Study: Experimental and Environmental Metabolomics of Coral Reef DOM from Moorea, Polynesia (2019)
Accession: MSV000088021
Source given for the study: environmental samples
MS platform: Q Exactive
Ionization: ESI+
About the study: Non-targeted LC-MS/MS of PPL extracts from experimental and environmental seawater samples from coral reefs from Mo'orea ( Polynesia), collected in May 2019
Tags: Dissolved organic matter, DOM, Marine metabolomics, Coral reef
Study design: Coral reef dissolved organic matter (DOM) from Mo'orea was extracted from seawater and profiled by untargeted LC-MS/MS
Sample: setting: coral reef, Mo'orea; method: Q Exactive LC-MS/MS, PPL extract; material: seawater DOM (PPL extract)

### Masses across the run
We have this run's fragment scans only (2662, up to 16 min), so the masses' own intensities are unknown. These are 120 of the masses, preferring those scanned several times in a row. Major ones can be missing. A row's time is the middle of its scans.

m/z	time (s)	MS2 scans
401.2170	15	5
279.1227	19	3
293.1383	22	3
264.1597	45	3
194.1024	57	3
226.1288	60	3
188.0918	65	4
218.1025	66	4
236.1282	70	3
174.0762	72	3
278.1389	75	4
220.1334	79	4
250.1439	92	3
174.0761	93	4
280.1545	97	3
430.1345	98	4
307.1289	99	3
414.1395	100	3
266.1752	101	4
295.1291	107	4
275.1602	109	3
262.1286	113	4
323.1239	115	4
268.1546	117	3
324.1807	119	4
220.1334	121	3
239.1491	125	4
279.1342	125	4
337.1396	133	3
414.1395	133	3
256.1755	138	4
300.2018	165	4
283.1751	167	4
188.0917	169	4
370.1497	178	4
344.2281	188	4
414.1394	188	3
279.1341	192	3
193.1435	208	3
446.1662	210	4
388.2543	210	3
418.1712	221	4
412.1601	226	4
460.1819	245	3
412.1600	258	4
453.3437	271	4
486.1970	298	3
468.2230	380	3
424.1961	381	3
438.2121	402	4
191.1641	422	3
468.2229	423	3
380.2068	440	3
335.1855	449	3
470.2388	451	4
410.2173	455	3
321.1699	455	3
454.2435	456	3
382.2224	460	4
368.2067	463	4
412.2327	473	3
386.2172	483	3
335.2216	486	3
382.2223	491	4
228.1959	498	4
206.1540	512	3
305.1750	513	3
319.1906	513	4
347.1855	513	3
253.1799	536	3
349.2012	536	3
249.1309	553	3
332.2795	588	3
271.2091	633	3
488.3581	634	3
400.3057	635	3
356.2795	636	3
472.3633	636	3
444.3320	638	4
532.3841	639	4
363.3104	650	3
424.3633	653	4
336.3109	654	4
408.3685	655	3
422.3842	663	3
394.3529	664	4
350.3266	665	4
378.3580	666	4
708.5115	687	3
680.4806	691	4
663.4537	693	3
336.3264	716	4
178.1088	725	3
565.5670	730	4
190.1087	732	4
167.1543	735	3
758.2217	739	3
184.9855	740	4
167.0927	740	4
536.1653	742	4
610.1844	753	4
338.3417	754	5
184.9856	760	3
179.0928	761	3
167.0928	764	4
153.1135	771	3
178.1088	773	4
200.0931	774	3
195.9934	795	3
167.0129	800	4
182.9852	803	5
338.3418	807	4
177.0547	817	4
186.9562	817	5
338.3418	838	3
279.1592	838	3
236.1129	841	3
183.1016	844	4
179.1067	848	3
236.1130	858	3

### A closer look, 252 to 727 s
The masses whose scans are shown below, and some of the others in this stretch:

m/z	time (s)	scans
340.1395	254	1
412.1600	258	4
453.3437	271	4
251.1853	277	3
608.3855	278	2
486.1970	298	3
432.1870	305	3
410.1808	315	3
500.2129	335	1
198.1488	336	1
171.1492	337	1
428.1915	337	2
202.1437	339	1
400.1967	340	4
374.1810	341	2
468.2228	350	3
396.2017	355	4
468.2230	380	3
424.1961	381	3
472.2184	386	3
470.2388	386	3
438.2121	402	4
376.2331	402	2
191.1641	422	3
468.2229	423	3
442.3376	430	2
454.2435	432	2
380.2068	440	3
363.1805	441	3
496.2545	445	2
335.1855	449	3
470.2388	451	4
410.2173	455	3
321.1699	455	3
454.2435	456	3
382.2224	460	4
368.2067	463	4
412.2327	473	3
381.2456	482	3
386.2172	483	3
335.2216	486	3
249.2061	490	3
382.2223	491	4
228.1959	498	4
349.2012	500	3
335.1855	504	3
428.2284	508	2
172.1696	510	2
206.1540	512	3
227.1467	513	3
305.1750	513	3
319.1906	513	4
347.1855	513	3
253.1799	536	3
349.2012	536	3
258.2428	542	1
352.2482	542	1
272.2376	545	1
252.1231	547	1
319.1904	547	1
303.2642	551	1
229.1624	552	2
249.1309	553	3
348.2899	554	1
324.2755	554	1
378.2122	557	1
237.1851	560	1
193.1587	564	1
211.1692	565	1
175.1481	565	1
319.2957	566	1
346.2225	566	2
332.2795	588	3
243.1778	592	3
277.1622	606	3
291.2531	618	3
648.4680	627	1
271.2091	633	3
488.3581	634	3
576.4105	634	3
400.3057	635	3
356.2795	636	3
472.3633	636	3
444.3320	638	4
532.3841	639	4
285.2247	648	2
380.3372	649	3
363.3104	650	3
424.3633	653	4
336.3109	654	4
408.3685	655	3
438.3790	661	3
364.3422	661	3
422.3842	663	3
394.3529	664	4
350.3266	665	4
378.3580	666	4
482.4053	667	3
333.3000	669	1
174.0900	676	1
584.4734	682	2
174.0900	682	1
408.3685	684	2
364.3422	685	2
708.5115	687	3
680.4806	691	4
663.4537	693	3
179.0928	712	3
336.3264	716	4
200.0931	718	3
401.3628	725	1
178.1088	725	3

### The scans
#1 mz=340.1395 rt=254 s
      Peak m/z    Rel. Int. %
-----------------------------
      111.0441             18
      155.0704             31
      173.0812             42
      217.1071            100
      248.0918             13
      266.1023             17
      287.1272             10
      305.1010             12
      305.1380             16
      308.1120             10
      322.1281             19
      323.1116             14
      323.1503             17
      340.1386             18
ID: Composition C16H22NO7+; not identified further. Confidence 0.99.
Fragment ions:
  111.0441 C6H7O2+
  155.0704 C8H11O3+
  173.0812 C8H13O4+
  217.1071 C10H17O5+
  248.0918 C13H14NO4+
  266.1023 C13H16NO5+
  322.1281 C16H20NO6+
  340.1386 C16H22NO7+ (precursor)

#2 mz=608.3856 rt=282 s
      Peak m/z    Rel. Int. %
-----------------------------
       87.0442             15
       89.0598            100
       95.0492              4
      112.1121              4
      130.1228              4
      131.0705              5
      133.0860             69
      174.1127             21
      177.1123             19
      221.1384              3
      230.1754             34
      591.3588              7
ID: Composition C26H58NO14+; not identified further. Confidence 0.99. Class: Organooxygen compounds.
Fragment ions:
  87.0442 C4H7O2+
  89.0598 C4H9O2+
  131.0705 C6H11O3+
  133.0860 C6H13O3+
  174.1127 C8H16NO3+
  177.1123 C8H17O4+
  230.1754 C12H24NO3+
  591.3588 C26H55O14+

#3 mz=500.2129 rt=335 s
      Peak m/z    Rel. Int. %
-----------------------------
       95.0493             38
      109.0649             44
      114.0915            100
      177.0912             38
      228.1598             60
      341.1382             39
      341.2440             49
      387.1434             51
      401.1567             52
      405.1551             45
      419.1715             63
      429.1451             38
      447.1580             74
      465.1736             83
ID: Composition C23H34NO11+; not identified further. Confidence 1.00.
Fragment ions:
  95.0493 C6H7O+
  109.0649 C7H9O+
  177.0912 C11H13O2+
  228.1598 C12H22NO3+
  341.1382 C20H21O5+
  387.1434 C21H23O7+
  405.1551 C21H25O8+
  419.1715 C22H27O8+

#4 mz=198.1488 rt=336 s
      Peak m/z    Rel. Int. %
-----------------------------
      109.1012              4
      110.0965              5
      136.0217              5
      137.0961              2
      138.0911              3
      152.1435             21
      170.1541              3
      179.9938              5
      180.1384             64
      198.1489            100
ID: Composition C11H20NO2+; not identified further. Confidence 1.00.
Fragment ions:
  109.1012 C8H13+
  110.0965 C7H12N+
  138.0911 C8H12NO+
  152.1435 C10H18N+
  170.1541 C10H20NO+
  180.1384 C11H18NO+
  198.1489 C11H20NO2+ (precursor)

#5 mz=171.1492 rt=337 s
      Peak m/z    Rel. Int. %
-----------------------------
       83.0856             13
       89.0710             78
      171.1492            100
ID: Likely formula C9H18N2O ([M+H]+, ion C9H19N2O+). Confidence 0.94.
Structure candidates for C9H18N2O [M+H]+, most likely first:
  8% 2-amino-N-cyclohexylpropanamide, CC(N)C(=O)NC1CCCCC1
  4% 2-(methylamino)-N-(1-methylcyclopentyl)acetamide, CNCC(=O)NC1(C)CCCC1
  4% 1-Cyclohexyl-3-ethylurea, CCNC(=O)NC1CCCCC1
  84% something else
Fragment ions:
  83.0856 C6H11+
  89.0710 C3H9N2O+
  171.1492 C9H19N2O+ (precursor)

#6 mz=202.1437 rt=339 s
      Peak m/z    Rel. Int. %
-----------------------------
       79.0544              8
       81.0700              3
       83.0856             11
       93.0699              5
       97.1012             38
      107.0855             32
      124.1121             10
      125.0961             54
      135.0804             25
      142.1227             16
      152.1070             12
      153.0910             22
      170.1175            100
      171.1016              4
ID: Composition C10H20NO3+; not identified further. Confidence 1.00. Class: Fatty Acyls.
Fragment ions:
  79.0544 C6H7+
  83.0856 C6H11+
  93.0699 C7H9+
  97.1012 C7H13+
  107.0855 C8H11+
  124.1121 C8H14N+
  125.0961 C8H13O+
  135.0804 C9H11O+
  142.1227 C8H16NO+
  152.1070 C9H14NO+
  153.0910 C9H13O2+
  170.1175 C9H16NO2+
  171.1016 C9H15O3+

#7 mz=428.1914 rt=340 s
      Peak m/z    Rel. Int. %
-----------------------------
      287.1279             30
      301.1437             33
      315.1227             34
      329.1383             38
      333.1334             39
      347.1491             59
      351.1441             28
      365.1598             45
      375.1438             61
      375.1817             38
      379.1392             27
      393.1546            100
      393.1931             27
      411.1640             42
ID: Likely formula C20H26O9 ([M+NH4]+, ion C20H30NO9+). Confidence 0.99.
Fragment ions:
  287.1279 C17H19O4+
  301.1437 C18H21O4+
  315.1227 C18H19O5+
  329.1383 C19H21O5+
  333.1334 C18H21O6+
  347.1491 C19H23O6+
  351.1441 C18H23O7+
  365.1598 C19H25O7+
  375.1438 C20H23O7+
  379.1392 C19H23O8+
  393.1546 C20H25O8+
  411.1640 C20H27O9+

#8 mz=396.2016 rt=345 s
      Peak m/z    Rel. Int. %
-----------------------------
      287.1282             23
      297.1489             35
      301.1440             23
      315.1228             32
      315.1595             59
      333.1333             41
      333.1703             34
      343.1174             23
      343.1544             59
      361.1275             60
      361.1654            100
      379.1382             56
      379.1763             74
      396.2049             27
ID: Likely formula C20H26O7 ([M+NH4]+, ion C20H30NO7+). Confidence 0.99.
Fragment ions:
  287.1282 C17H19O4+
  297.1489 C19H21O3+
  301.1440 C18H21O4+
  315.1228 C18H19O5+
  315.1595 C19H23O4+
  333.1333 C18H21O6+
  333.1703 C19H25O5+
  343.1544 C20H23O5+
  361.1654 C20H25O6+
  379.1763 C20H27O7+
  396.2049 C20H30NO7+ (precursor)

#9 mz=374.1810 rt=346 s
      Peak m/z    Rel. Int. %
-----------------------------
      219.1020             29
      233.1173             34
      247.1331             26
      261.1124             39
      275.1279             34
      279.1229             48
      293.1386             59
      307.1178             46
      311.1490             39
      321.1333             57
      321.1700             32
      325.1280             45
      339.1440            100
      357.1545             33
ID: Likely formula C17H24O8 ([M+NH4]+, ion C17H28NO8+). Confidence 0.99.
Fragment ions:
  233.1173 C14H17O3+
  247.1331 C15H19O3+
  261.1124 C15H17O4+
  275.1279 C16H19O4+
  279.1229 C15H19O5+
  293.1386 C16H21O5+
  307.1178 C16H19O6+
  311.1490 C16H23O6+
  321.1333 C17H21O6+
  325.1280 C16H21O7+
  339.1440 C17H23O7+
  357.1545 C17H25O8+

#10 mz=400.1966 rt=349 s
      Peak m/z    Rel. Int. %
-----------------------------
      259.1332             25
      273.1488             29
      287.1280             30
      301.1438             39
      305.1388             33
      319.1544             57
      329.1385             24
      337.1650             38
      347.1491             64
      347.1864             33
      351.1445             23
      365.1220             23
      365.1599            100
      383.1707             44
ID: Likely formula C19H26O8 ([M+NH4]+, ion C19H30NO8+). Confidence 0.97.
Fragment ions:
  259.1332 C16H19O3+
  273.1488 C17H21O3+
  287.1280 C17H19O4+
  301.1438 C18H21O4+
  305.1388 C17H21O5+
  319.1544 C18H23O5+
  329.1385 C19H21O5+
  337.1650 C18H25O6+
  347.1491 C19H23O6+
  351.1445 C18H23O7+
  365.1599 C19H25O7+
  383.1707 C19H27O8+

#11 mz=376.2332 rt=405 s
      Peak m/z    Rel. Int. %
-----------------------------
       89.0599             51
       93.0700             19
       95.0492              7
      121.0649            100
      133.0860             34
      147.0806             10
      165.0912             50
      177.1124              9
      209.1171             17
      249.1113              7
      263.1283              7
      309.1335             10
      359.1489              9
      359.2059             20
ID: Likely formula C18H30O7 ([M+NH4]+, ion C18H34NO7+). Confidence 0.99.
Structure candidates for C18H30O7 [M+NH4]+, most likely first:
  46% OCCOCCOCCOCCOCCOCCOc1ccccc1
  54% something else
Fragment ions:
  89.0599 C4H9O2+
  93.0700 C7H9+
  95.0492 C6H7O+
  121.0649 C8H9O+
  133.0860 C6H13O3+
  147.0806 C10H11O+
  165.0912 C10H13O2+
  177.1124 C8H17O4+
  263.1283 C15H19O4+
  359.2059 C18H31O7+

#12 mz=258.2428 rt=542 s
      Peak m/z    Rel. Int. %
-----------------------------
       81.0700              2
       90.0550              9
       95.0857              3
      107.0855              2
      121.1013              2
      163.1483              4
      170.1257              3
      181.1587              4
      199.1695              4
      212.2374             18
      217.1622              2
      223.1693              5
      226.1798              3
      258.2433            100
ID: Likely formula C15H31NO2 ([M+H]+, ion C15H32NO2+). Confidence 0.98.
Fragment ions:
  81.0700 C6H9+
  90.0550 C3H8NO2+
  95.0857 C7H11+
  107.0855 C8H11+
  121.1013 C9H13+
  163.1483 C12H19+
  181.1587 C12H21O+
  199.1695 C12H23O2+
  212.2374 C14H30N+
  258.2433 C15H32NO2+ (precursor)

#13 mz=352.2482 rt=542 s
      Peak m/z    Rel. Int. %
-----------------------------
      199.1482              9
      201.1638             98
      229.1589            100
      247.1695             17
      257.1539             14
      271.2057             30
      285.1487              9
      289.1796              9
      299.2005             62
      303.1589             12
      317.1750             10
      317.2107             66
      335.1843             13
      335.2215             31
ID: Likely formula C20H30O4 ([M+NH4]+, ion C20H34NO4+). Confidence 0.99.
Fragment ions:
  201.1638 C15H21+
  247.1695 C16H23O2+
  257.1539 C17H21O2+
  271.2057 C19H27O+
  289.1796 C18H25O3+
  299.2005 C20H27O2+
  317.2107 C20H29O3+
  335.2215 C20H31O4+

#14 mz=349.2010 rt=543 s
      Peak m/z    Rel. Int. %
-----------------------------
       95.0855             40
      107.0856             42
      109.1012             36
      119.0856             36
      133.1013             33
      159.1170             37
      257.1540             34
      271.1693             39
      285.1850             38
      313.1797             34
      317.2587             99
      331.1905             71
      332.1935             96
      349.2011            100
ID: Likely formula C20H28O5 ([M+H]+, ion C20H29O5+). Confidence 0.94.
Fragment ions:
  95.0855 C7H11+
  107.0856 C8H11+
  109.1012 C8H13+
  119.0856 C9H11+
  133.1013 C10H13+
  159.1170 C12H15+
  257.1540 C17H21O2+
  271.1693 C18H23O2+
  285.1850 C19H25O2+
  313.1797 C20H25O3+
  331.1905 C20H27O4+
  349.2011 C20H29O5+ (precursor)

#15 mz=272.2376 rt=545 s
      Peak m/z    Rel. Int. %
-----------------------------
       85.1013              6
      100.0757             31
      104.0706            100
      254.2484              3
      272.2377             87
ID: Small ions: 85.1013 C6H13+. No formula scored well. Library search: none.

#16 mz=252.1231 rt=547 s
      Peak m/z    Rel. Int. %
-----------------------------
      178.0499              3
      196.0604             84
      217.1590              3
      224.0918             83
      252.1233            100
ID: [M+H]+ of C13H17NO4, probably CCOC(=O)c1cc(C(=O)OCC)c(C)nc1C. Confidence 0.73. Class: Pyridines and derivatives.
Structure candidates for C13H17NO4 [M+H]+, most likely first:
  73% CCOC(=O)c1cc(C(=O)OCC)c(C)nc1C
  8% diethyl 2-ethylpyridine-3,5-dicarboxylate, CCOC(=O)c1cnc(CC)c(C(=O)OCC)c1
  19% something else
Fragment ions:
  196.0604 C9H10NO4+
  224.0918 C11H14NO4+
  252.1233 C13H18NO4+ (precursor)

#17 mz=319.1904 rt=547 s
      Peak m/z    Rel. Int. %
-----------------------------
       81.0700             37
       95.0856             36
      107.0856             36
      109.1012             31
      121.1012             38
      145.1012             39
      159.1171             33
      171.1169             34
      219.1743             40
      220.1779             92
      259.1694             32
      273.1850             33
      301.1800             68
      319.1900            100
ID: Composition C19H27O4+; not identified further. Confidence 0.99.
Fragment ions:
  81.0700 C6H9+
  95.0856 C7H11+
  107.0856 C8H11+
  109.1012 C8H13+
  121.1012 C9H13+
  145.1012 C11H13+
  159.1171 C12H15+
  171.1169 C13H15+
  219.1743 C15H23O+
  259.1694 C17H23O2+
  273.1850 C18H25O2+
  301.1800 C19H25O3+
  319.1900 C19H27O4+ (precursor)

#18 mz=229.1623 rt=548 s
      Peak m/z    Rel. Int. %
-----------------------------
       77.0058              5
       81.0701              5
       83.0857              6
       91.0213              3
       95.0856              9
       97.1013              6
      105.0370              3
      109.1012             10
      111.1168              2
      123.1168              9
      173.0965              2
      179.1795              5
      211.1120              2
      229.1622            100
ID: Likely formula C13H24OS ([M+H]+, ion C13H25OS+). Confidence 0.90.
Fragment ions:
  77.0058 C2H5OS+
  81.0701 C6H9+
  83.0857 C6H11+
  91.0213 C3H7OS+
  95.0856 C7H11+
  97.1013 C7H13+
  105.0370 C4H9OS+
  109.1012 C8H13+
  111.1168 C8H15+
  123.1168 C9H15+
  179.1795 C13H23+
  229.1622 C13H25OS+ (precursor)

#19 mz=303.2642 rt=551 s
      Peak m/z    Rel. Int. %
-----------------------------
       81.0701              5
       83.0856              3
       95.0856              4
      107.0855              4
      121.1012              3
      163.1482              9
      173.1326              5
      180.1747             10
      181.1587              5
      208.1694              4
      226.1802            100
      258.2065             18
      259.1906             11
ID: Tentative composition C16H35N2O3+. Confidence 0.60.
Fragment ions:
  81.0701 C6H9+
  95.0856 C7H11+
  163.1482 C12H19+
  208.1694 C13H22NO+
  226.1802 C13H24NO2+
  258.2065 C14H28NO3+

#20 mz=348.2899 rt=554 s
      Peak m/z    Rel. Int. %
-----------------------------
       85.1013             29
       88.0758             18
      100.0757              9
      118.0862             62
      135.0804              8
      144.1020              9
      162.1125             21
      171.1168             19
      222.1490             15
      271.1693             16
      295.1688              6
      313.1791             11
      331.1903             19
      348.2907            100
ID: Tentative composition C22H38NO2+. Confidence 0.79.
Fragment ions:
  85.1013 C6H13+
  88.0758 C4H10NO+
  100.0757 C5H10NO+
  118.0862 C5H12NO2+
  135.0804 C9H11O+
  144.1020 C7H14NO2+
  171.1168 C13H15+
  222.1490 C13H20NO2+
  348.2907 C22H38NO2+ (precursor)

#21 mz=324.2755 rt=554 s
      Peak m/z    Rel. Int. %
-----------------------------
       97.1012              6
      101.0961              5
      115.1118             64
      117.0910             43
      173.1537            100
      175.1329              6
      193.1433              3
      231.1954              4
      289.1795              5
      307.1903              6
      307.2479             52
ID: Precursor loses NH3 to 307.2479. Small ions: 117.0910 C6H13O2+, 115.1118 C7H15O+, 101.0961 C6H13O+, 97.1012 C7H13+. No formula scored well. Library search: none.

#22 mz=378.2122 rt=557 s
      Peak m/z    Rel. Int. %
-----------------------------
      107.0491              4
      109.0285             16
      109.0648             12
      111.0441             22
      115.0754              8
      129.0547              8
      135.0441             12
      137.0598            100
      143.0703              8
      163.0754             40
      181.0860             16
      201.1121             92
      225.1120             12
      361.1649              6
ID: Likely formula C17H28O8 ([M+NH4]+, ion C17H32NO8+). This scan alone may not settle the call. Confidence 0.81.
Fragment ions:
  107.0491 C7H7O+
  109.0285 C6H5O2+
  109.0648 C7H9O+
  111.0441 C6H7O2+
  115.0754 C6H11O2+
  129.0547 C6H9O3+
  135.0441 C8H7O2+
  137.0598 C8H9O2+
  143.0703 C7H11O3+
  163.0754 C10H11O2+
  181.0860 C10H13O3+
  201.1121 C10H17O4+

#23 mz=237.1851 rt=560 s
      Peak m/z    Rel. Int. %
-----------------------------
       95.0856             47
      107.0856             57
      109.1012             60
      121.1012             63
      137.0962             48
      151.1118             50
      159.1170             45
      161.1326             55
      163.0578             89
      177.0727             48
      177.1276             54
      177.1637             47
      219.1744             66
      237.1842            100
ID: Likely formula C15H24O2 ([M+H]+, ion C15H25O2+). Confidence 0.86.
Fragment ions:
  95.0856 C7H11+
  107.0856 C8H11+
  109.1012 C8H13+
  121.1012 C9H13+
  137.0962 C9H13O+
  151.1118 C10H15O+
  159.1170 C12H15+
  161.1326 C12H17+
  177.1276 C12H17O+
  177.1637 C13H21+
  219.1744 C15H23O+
  237.1842 C15H25O2+ (precursor)

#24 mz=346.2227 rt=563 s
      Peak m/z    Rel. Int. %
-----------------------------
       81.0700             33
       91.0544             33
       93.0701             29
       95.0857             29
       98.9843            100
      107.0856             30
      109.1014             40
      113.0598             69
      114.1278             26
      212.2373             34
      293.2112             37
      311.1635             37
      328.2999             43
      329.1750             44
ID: Composition C17H32NO6+; not identified further. This scan alone may not settle the call. Confidence 0.95.
Fragment ions:
  81.0700 C6H9+
  91.0544 C7H7+
  93.0701 C7H9+
  95.0857 C7H11+
  107.0856 C8H11+
  109.1014 C8H13+
  113.0598 C6H9O2+
  212.2373 C14H30N+

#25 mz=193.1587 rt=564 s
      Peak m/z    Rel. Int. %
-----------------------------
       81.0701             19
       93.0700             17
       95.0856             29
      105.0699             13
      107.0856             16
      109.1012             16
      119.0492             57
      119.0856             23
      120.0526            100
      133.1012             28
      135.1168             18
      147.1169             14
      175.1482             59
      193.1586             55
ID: Composition C13H21O+; not identified further. May be an in-source fragment. Confidence 1.00.
Fragment ions:
  81.0701 C6H9+
  93.0700 C7H9+
  95.0856 C7H11+
  105.0699 C8H9+
  107.0856 C8H11+
  109.1012 C8H13+
  119.0856 C9H11+
  133.1012 C10H13+
  135.1168 C10H15+
  147.1169 C11H15+
  175.1482 C13H19+
  193.1586 C13H21O+ (precursor)

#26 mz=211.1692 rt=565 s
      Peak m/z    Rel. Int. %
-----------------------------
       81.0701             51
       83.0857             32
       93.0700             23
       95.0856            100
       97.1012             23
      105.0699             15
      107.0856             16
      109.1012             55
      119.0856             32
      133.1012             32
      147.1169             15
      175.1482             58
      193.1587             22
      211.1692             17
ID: Likely the lipid FA 13:1;O (C13H24O3, [M+H-H2O]+). Confidence 0.72.
Fragment ions:
  81.0701 C6H9+
  83.0857 C6H11+
  93.0700 C7H9+
  95.0856 C7H11+
  97.1012 C7H13+
  105.0699 C8H9+
  107.0856 C8H11+
  109.1012 C8H13+
  133.1012 C10H13+
  147.1169 C11H15+
  175.1482 C13H19+
  193.1587 C13H21O+
  211.1692 C13H23O2+ (precursor)

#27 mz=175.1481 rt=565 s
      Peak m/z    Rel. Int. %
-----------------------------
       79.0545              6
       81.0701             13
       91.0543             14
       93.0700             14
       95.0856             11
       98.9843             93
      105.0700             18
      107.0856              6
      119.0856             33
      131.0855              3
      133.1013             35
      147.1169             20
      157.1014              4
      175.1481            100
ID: Composition C13H19+; not identified further. May be an in-source fragment. Confidence 0.98.
Fragment ions:
  79.0545 C6H7+
  81.0701 C6H9+
  91.0543 C7H7+
  93.0700 C7H9+
  95.0856 C7H11+
  105.0700 C8H9+
  107.0856 C8H11+
  119.0856 C9H11+
  133.1013 C10H13+
  147.1169 C11H15+
  175.1481 C13H19+ (precursor)

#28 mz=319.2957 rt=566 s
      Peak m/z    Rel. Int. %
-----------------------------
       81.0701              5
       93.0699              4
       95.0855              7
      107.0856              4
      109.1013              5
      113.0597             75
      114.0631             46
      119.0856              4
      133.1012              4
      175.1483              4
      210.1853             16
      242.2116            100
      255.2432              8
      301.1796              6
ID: Tentative composition C17H39N2O3+. This ion alone may not settle the call. Confidence 0.72.
Fragment ions:
  81.0701 C6H9+
  95.0855 C7H11+
  107.0856 C8H11+
  109.1013 C8H13+
  113.0597 C6H9O2+
  119.0856 C9H11+
  175.1483 C13H19+
  242.2116 C14H28NO2+
  255.2432 C15H31N2O+

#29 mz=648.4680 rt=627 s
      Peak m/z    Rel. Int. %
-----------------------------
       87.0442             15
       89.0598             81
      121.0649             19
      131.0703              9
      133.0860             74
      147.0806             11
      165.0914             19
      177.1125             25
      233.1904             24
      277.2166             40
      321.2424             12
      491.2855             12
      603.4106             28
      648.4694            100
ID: Likely formula C34H62O10 ([M+NH4]+, ion C34H66NO10+). Confidence 0.93. Class: Benzene and substituted derivatives.
Structure candidates for C34H62O10 [M+NH4]+, most likely first:
  19% CCOCCOCCOCCOCCOCCOCCOCCOCCOCCOc1ccc(C(C)(C)CC(C)(C)C)cc1 (in silico)
  81% something else
Fragment ions:
  87.0442 C4H7O2+
  121.0649 C8H9O+
  131.0703 C6H11O3+
  147.0806 C10H11O+
  165.0914 C10H13O2+
  233.1904 C16H25O+
  277.2166 C18H29O2+
  321.2424 C20H33O3+
  491.2855 C24H43O10+
  603.4106 C32H59O10+
  648.4694 C34H66NO10+ (precursor)

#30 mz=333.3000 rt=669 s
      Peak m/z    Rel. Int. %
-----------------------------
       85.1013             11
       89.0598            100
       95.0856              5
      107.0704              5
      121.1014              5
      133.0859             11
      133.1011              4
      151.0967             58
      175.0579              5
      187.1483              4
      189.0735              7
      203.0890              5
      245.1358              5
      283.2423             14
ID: [M+H]+ of C19H40O4; a weak lead is 2-[2-(2-tridecoxyethoxy)ethoxy]ethanol, CCCCCCCCCCCCCOCCOCCOCCO or something close to it. Confidence 0.51. Class: Organooxygen compounds.
Structure candidates for C19H40O4 [M+H]+, most likely first:
  18% 2-[2-(2-tridecoxyethoxy)ethoxy]ethanol, CCCCCCCCCCCCCOCCOCCOCCO
  82% something else
Fragment ions:
  85.1013 C6H13+
  95.0856 C7H11+
  107.0704 C4H11O3+
  121.1014 C9H13+
  133.1011 C10H13+
  151.0967 C6H15O4+

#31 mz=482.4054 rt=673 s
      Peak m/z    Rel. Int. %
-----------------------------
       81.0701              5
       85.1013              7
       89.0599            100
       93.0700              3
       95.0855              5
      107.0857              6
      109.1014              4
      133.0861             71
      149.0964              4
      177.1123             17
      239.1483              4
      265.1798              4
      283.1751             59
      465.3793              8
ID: Likely formula C25H52O7 ([M+NH4]+, ion C25H56NO7+). Confidence 0.89. Class: Organooxygen compounds.
Structure candidates for C25H52O7 [M+NH4]+, most likely first:
  28% CCCCCCCCCCCCCOCCOCCOCCOCCOCCOCCO
  6% CCCCCCCCCCCC(C)OCCOCCOCCOCCOCCOCCO (in silico)
  66% something else
Fragment ions:
  81.0701 C6H9+
  85.1013 C6H13+
  95.0855 C7H11+
  107.0857 C8H11+
  283.1751 C12H27O7+
  465.3793 C25H53O7+

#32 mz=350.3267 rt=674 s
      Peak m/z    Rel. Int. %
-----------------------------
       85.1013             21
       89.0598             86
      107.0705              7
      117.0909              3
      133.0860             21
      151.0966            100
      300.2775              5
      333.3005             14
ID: Comes out with scan 30, and the two masses fit one molecule, C19H40O4, as [M+H]+ there and [M+NH4]+ here. [M+NH4]+ of C19H40O4; a weak lead is 2-[2-(2-tridecoxyethoxy)ethoxy]ethanol, CCCCCCCCCCCCCOCCOCCOCCO or something close to it. Confidence 0.57. Class: Organooxygen compounds.
Fragment ions:
  85.1013 C6H13+
  107.0705 C4H11O3+
  151.0966 C6H15O4+
  333.3005 C19H41O4+

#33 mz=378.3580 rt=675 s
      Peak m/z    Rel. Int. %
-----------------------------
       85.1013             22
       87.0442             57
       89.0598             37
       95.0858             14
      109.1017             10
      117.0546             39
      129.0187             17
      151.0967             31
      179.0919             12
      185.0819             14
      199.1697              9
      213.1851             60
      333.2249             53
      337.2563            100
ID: Tentative composition C21H48NO4+. This scan alone may not settle the call.

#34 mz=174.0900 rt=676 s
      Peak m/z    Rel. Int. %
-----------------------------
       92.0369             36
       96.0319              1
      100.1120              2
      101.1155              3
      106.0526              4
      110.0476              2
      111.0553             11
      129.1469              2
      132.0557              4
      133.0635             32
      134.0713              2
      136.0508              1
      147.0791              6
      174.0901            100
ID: Precursor loses HCN to 147.0791. Small ions: 134.0713 C7H8N3+, 132.0557 C7H6N3+, 100.1120 C6H14N+. No formula scored well. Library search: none.

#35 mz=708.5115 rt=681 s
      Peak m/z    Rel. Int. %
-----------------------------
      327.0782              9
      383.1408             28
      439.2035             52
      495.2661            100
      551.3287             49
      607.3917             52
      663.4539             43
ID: Precursor loses C2H7N to 663.4539. Candidate ion formulas, none certain: C44H71NO4P+ 0.18. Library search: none.

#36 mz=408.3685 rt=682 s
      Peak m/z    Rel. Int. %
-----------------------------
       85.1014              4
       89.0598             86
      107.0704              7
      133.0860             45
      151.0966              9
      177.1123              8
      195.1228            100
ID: [M+NH4]+ of C22H46O5; a weak lead is 2-[2-[2-(2-tetradecoxyethoxy)ethoxy]ethoxy]ethanol, CCCCCCCCCCCCCCOCCOCCOCCOCCO or something close to it. Confidence 0.64. Class: Organooxygen compounds.
Fragment ions:
  85.1014 C6H13+
  107.0704 C4H11O3+
  151.0966 C6H15O4+
  195.1228 C8H19O5+

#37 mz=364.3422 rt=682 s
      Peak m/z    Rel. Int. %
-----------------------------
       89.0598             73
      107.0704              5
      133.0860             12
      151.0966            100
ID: [M+NH4]+ of C20H42O4; a weak lead is 2-[2-(2-tetradecoxyethoxy)ethoxy]ethanol, CCCCCCCCCCCCCCOCCOCCOCCO or something close to it. Confidence 0.60. Class: Organooxygen compounds.
Fragment ions:
  107.0704 C4H11O3+
  151.0966 C6H15O4+

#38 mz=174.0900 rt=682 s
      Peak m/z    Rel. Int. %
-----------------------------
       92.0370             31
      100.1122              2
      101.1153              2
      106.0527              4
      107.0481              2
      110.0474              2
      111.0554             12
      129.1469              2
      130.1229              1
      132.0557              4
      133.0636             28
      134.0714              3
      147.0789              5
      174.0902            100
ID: Precursor loses HCN to 147.0789. Small ions: 134.0714 C7H8N3+, 132.0557 C7H6N3+, 100.1122 C6H14N+. No formula scored well. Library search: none.

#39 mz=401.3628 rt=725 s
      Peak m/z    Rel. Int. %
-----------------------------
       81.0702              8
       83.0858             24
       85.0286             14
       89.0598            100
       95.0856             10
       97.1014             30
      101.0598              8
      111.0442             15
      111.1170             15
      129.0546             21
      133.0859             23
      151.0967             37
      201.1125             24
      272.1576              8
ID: Likely formula C24H48O4 ([M+H]+, ion C24H49O4+). Confidence 0.92. Class: Organooxygen compounds.
Structure candidates for C24H48O4 [M+H]+, most likely first:
  47% 2-[2-[2-[(Z)-octadec-9-enoxy]ethoxy]ethoxy]ethanol, CCCCCCCCC=CCCCCCCCCOCCOCCOCCO
  53% something else
Fragment ions:
  81.0702 C6H9+
  83.0858 C6H11+
  85.0286 C4H5O2+
  95.0856 C7H11+
  97.1014 C7H13+
  101.0598 C5H9O2+
  111.0442 C6H7O2+
  111.1170 C8H15+
  129.0546 C6H9O3+
  151.0967 C6H15O4+

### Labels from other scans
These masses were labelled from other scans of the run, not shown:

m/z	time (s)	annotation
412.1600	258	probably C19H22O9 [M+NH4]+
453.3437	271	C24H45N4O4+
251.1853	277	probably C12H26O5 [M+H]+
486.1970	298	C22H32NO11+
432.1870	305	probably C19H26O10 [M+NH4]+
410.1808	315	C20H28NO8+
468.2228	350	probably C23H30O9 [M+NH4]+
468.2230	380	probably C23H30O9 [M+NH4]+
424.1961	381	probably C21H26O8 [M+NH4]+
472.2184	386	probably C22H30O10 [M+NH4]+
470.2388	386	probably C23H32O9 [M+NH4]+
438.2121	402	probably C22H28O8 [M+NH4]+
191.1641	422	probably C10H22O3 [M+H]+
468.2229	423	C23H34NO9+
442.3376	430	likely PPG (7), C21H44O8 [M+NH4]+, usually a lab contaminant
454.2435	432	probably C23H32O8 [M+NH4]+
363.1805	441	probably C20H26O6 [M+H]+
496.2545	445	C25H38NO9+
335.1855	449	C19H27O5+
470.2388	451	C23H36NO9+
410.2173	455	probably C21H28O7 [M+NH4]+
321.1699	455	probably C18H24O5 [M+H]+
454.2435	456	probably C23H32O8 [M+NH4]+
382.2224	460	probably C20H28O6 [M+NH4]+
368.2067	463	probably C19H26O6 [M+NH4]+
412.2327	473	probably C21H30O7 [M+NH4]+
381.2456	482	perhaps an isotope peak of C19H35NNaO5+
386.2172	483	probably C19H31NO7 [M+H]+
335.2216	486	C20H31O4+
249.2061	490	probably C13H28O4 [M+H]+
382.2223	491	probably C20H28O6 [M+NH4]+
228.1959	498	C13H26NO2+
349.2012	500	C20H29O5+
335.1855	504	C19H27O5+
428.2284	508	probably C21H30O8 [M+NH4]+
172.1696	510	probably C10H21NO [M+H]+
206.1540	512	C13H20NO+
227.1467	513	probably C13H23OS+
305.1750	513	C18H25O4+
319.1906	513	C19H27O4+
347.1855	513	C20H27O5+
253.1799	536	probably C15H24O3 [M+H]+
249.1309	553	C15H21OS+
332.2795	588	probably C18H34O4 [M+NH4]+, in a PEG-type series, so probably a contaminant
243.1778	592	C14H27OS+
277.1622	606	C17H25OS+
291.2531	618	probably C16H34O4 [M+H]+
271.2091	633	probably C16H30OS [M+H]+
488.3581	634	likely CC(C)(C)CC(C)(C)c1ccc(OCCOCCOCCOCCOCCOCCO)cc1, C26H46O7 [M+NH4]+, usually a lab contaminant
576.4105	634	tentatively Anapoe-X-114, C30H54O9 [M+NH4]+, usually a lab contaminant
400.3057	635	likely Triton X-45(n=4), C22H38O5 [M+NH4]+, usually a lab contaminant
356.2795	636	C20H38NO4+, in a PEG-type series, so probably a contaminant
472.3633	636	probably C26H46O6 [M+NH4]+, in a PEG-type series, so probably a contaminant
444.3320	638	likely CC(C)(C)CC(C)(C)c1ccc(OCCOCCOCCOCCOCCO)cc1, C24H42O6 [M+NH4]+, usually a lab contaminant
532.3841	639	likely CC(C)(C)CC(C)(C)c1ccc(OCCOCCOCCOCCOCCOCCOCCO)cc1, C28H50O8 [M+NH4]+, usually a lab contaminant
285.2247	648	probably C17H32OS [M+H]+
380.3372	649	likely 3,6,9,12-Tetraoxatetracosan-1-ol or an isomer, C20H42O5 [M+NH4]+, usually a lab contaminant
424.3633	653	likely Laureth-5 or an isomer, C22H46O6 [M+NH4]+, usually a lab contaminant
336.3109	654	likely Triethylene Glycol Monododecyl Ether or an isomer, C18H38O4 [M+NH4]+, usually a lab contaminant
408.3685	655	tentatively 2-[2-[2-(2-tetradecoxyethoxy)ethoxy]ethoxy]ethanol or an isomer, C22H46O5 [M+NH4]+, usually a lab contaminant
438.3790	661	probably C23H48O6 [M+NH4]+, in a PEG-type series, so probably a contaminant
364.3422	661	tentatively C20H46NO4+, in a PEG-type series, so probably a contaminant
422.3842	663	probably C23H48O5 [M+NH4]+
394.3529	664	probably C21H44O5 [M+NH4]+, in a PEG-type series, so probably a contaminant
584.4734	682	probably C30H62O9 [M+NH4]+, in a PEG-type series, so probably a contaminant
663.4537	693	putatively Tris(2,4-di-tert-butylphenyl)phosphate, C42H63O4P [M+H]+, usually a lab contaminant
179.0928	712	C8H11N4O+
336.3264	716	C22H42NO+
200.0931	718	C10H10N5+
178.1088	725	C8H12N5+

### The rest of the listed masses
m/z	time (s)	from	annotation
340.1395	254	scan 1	C16H22NO7+
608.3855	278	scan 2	C26H58NO14+, in a PEG-type series, so probably a contaminant
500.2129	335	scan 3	C23H34NO11+
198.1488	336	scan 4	C11H20NO2+
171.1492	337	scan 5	probably C9H18N2O [M+H]+
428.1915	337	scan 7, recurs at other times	probably C20H26O9 [M+NH4]+ (perhaps background, or a peak's tail)
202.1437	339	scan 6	C10H20NO3+
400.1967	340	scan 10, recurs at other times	probably C19H26O8 [M+NH4]+ (perhaps background, or a peak's tail)
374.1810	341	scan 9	probably C17H24O8 [M+NH4]+
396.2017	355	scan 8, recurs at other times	probably C20H26O7 [M+NH4]+ (perhaps background, or a peak's tail)
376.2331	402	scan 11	probably C18H30O7 [M+NH4]+, in a PEG-type series, so probably a contaminant
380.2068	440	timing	probably [M+NH4]+ of the molecule that gives 363.1805 (C20H26O6)
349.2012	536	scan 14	probably C20H28O5 [M+H]+
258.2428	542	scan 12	probably C15H31NO2 [M+H]+
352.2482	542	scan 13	probably C20H30O4 [M+NH4]+
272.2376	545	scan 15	unknown
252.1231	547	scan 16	likely CCOC(=O)c1cc(C(=O)OCC)c(C)nc1C, C13H17NO4 [M+H]+
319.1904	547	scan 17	C19H27O4+
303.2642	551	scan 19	tentatively C16H35N2O3+
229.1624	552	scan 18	probably C13H24OS [M+H]+
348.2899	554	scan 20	tentatively C22H38NO2+
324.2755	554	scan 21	unknown
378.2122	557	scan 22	probably C17H28O8 [M+NH4]+
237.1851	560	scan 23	probably C15H24O2 [M+H]+
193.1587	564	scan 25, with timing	probably [M+H-2H2O]+ of the molecule that gives 211.1692 (likely FA 13:1;O)
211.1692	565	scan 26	likely FA 13:1;O, C13H24O3 [M+H-H2O]+
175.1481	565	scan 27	C13H19+
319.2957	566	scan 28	tentatively C17H39N2O3+
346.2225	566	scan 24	probably C17H32NO6+
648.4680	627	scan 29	probably C34H62O10 [M+NH4]+, in a PEG-type series, so probably a contaminant
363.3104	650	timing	probably [M+H]+ of the molecule that gives 380.3372 (likely 3,6,9,12-Tetraoxatetracosan-1-ol or an isomer), usually a lab contaminant
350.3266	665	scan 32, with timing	probably [M+NH4]+ of the molecule that gives 333.3000 (tentatively 2-[2-(2-tridecoxyethoxy)ethoxy]ethanol or an isomer), usually a lab contaminant
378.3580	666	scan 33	tentatively C21H48NO4+
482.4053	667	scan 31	probably C25H52O7 [M+NH4]+, in a PEG-type series, so probably a contaminant
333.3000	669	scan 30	tentatively 2-[2-(2-tridecoxyethoxy)ethoxy]ethanol or an isomer, C19H40O4 [M+H]+, usually a lab contaminant
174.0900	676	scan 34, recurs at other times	unknown (perhaps background, or a peak's tail)
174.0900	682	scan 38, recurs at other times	unknown (perhaps background, or a peak's tail)
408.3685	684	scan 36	tentatively 2-[2-[2-(2-tetradecoxyethoxy)ethoxy]ethoxy]ethanol or an isomer, C22H46O5 [M+NH4]+, usually a lab contaminant
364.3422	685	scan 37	tentatively 2-[2-(2-tetradecoxyethoxy)ethoxy]ethanol or an isomer, C20H42O4 [M+NH4]+, usually a lab contaminant
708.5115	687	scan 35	unknown
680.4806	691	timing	probably [M+NH4]+ of the molecule that gives 663.4537 (putatively Tris(2,4-di-tert-butylphenyl)phosphate), usually a lab contaminant
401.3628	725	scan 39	probably C24H48O4 [M+H]+

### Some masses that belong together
- At 441 s, 2 masses probably come from one molecule, C20H26O6: 363.1805 [M+H]+ and 380.2068 [M+NH4]+.
- At 565 s, 2 masses probably come from one molecule, likely FA 13:1;O (C13H24O3): 211.1692 [M+H-H2O]+ and 193.1587 [M+H-2H2O]+.
- At 649 s, 2 masses probably come from one molecule, likely 3,6,9,12-Tetraoxatetracosan-1-ol or an isomer (C20H42O5), usually a lab contaminant: 380.3372 [M+NH4]+ and 363.3104 [M+H]+.
- At 669 s, 2 masses probably come from one molecule, tentatively 2-[2-(2-tridecoxyethoxy)ethoxy]ethanol or an isomer (C19H40O4), usually a lab contaminant: 333.3000 [M+H]+ and 350.3266 [M+NH4]+.
- At 693 s, 2 masses probably come from one molecule, putatively Tris(2,4-di-tert-butylphenyl)phosphate (C42H63O4P), usually a lab contaminant: 663.4537 [M+H]+ and 680.4806 [M+NH4]+.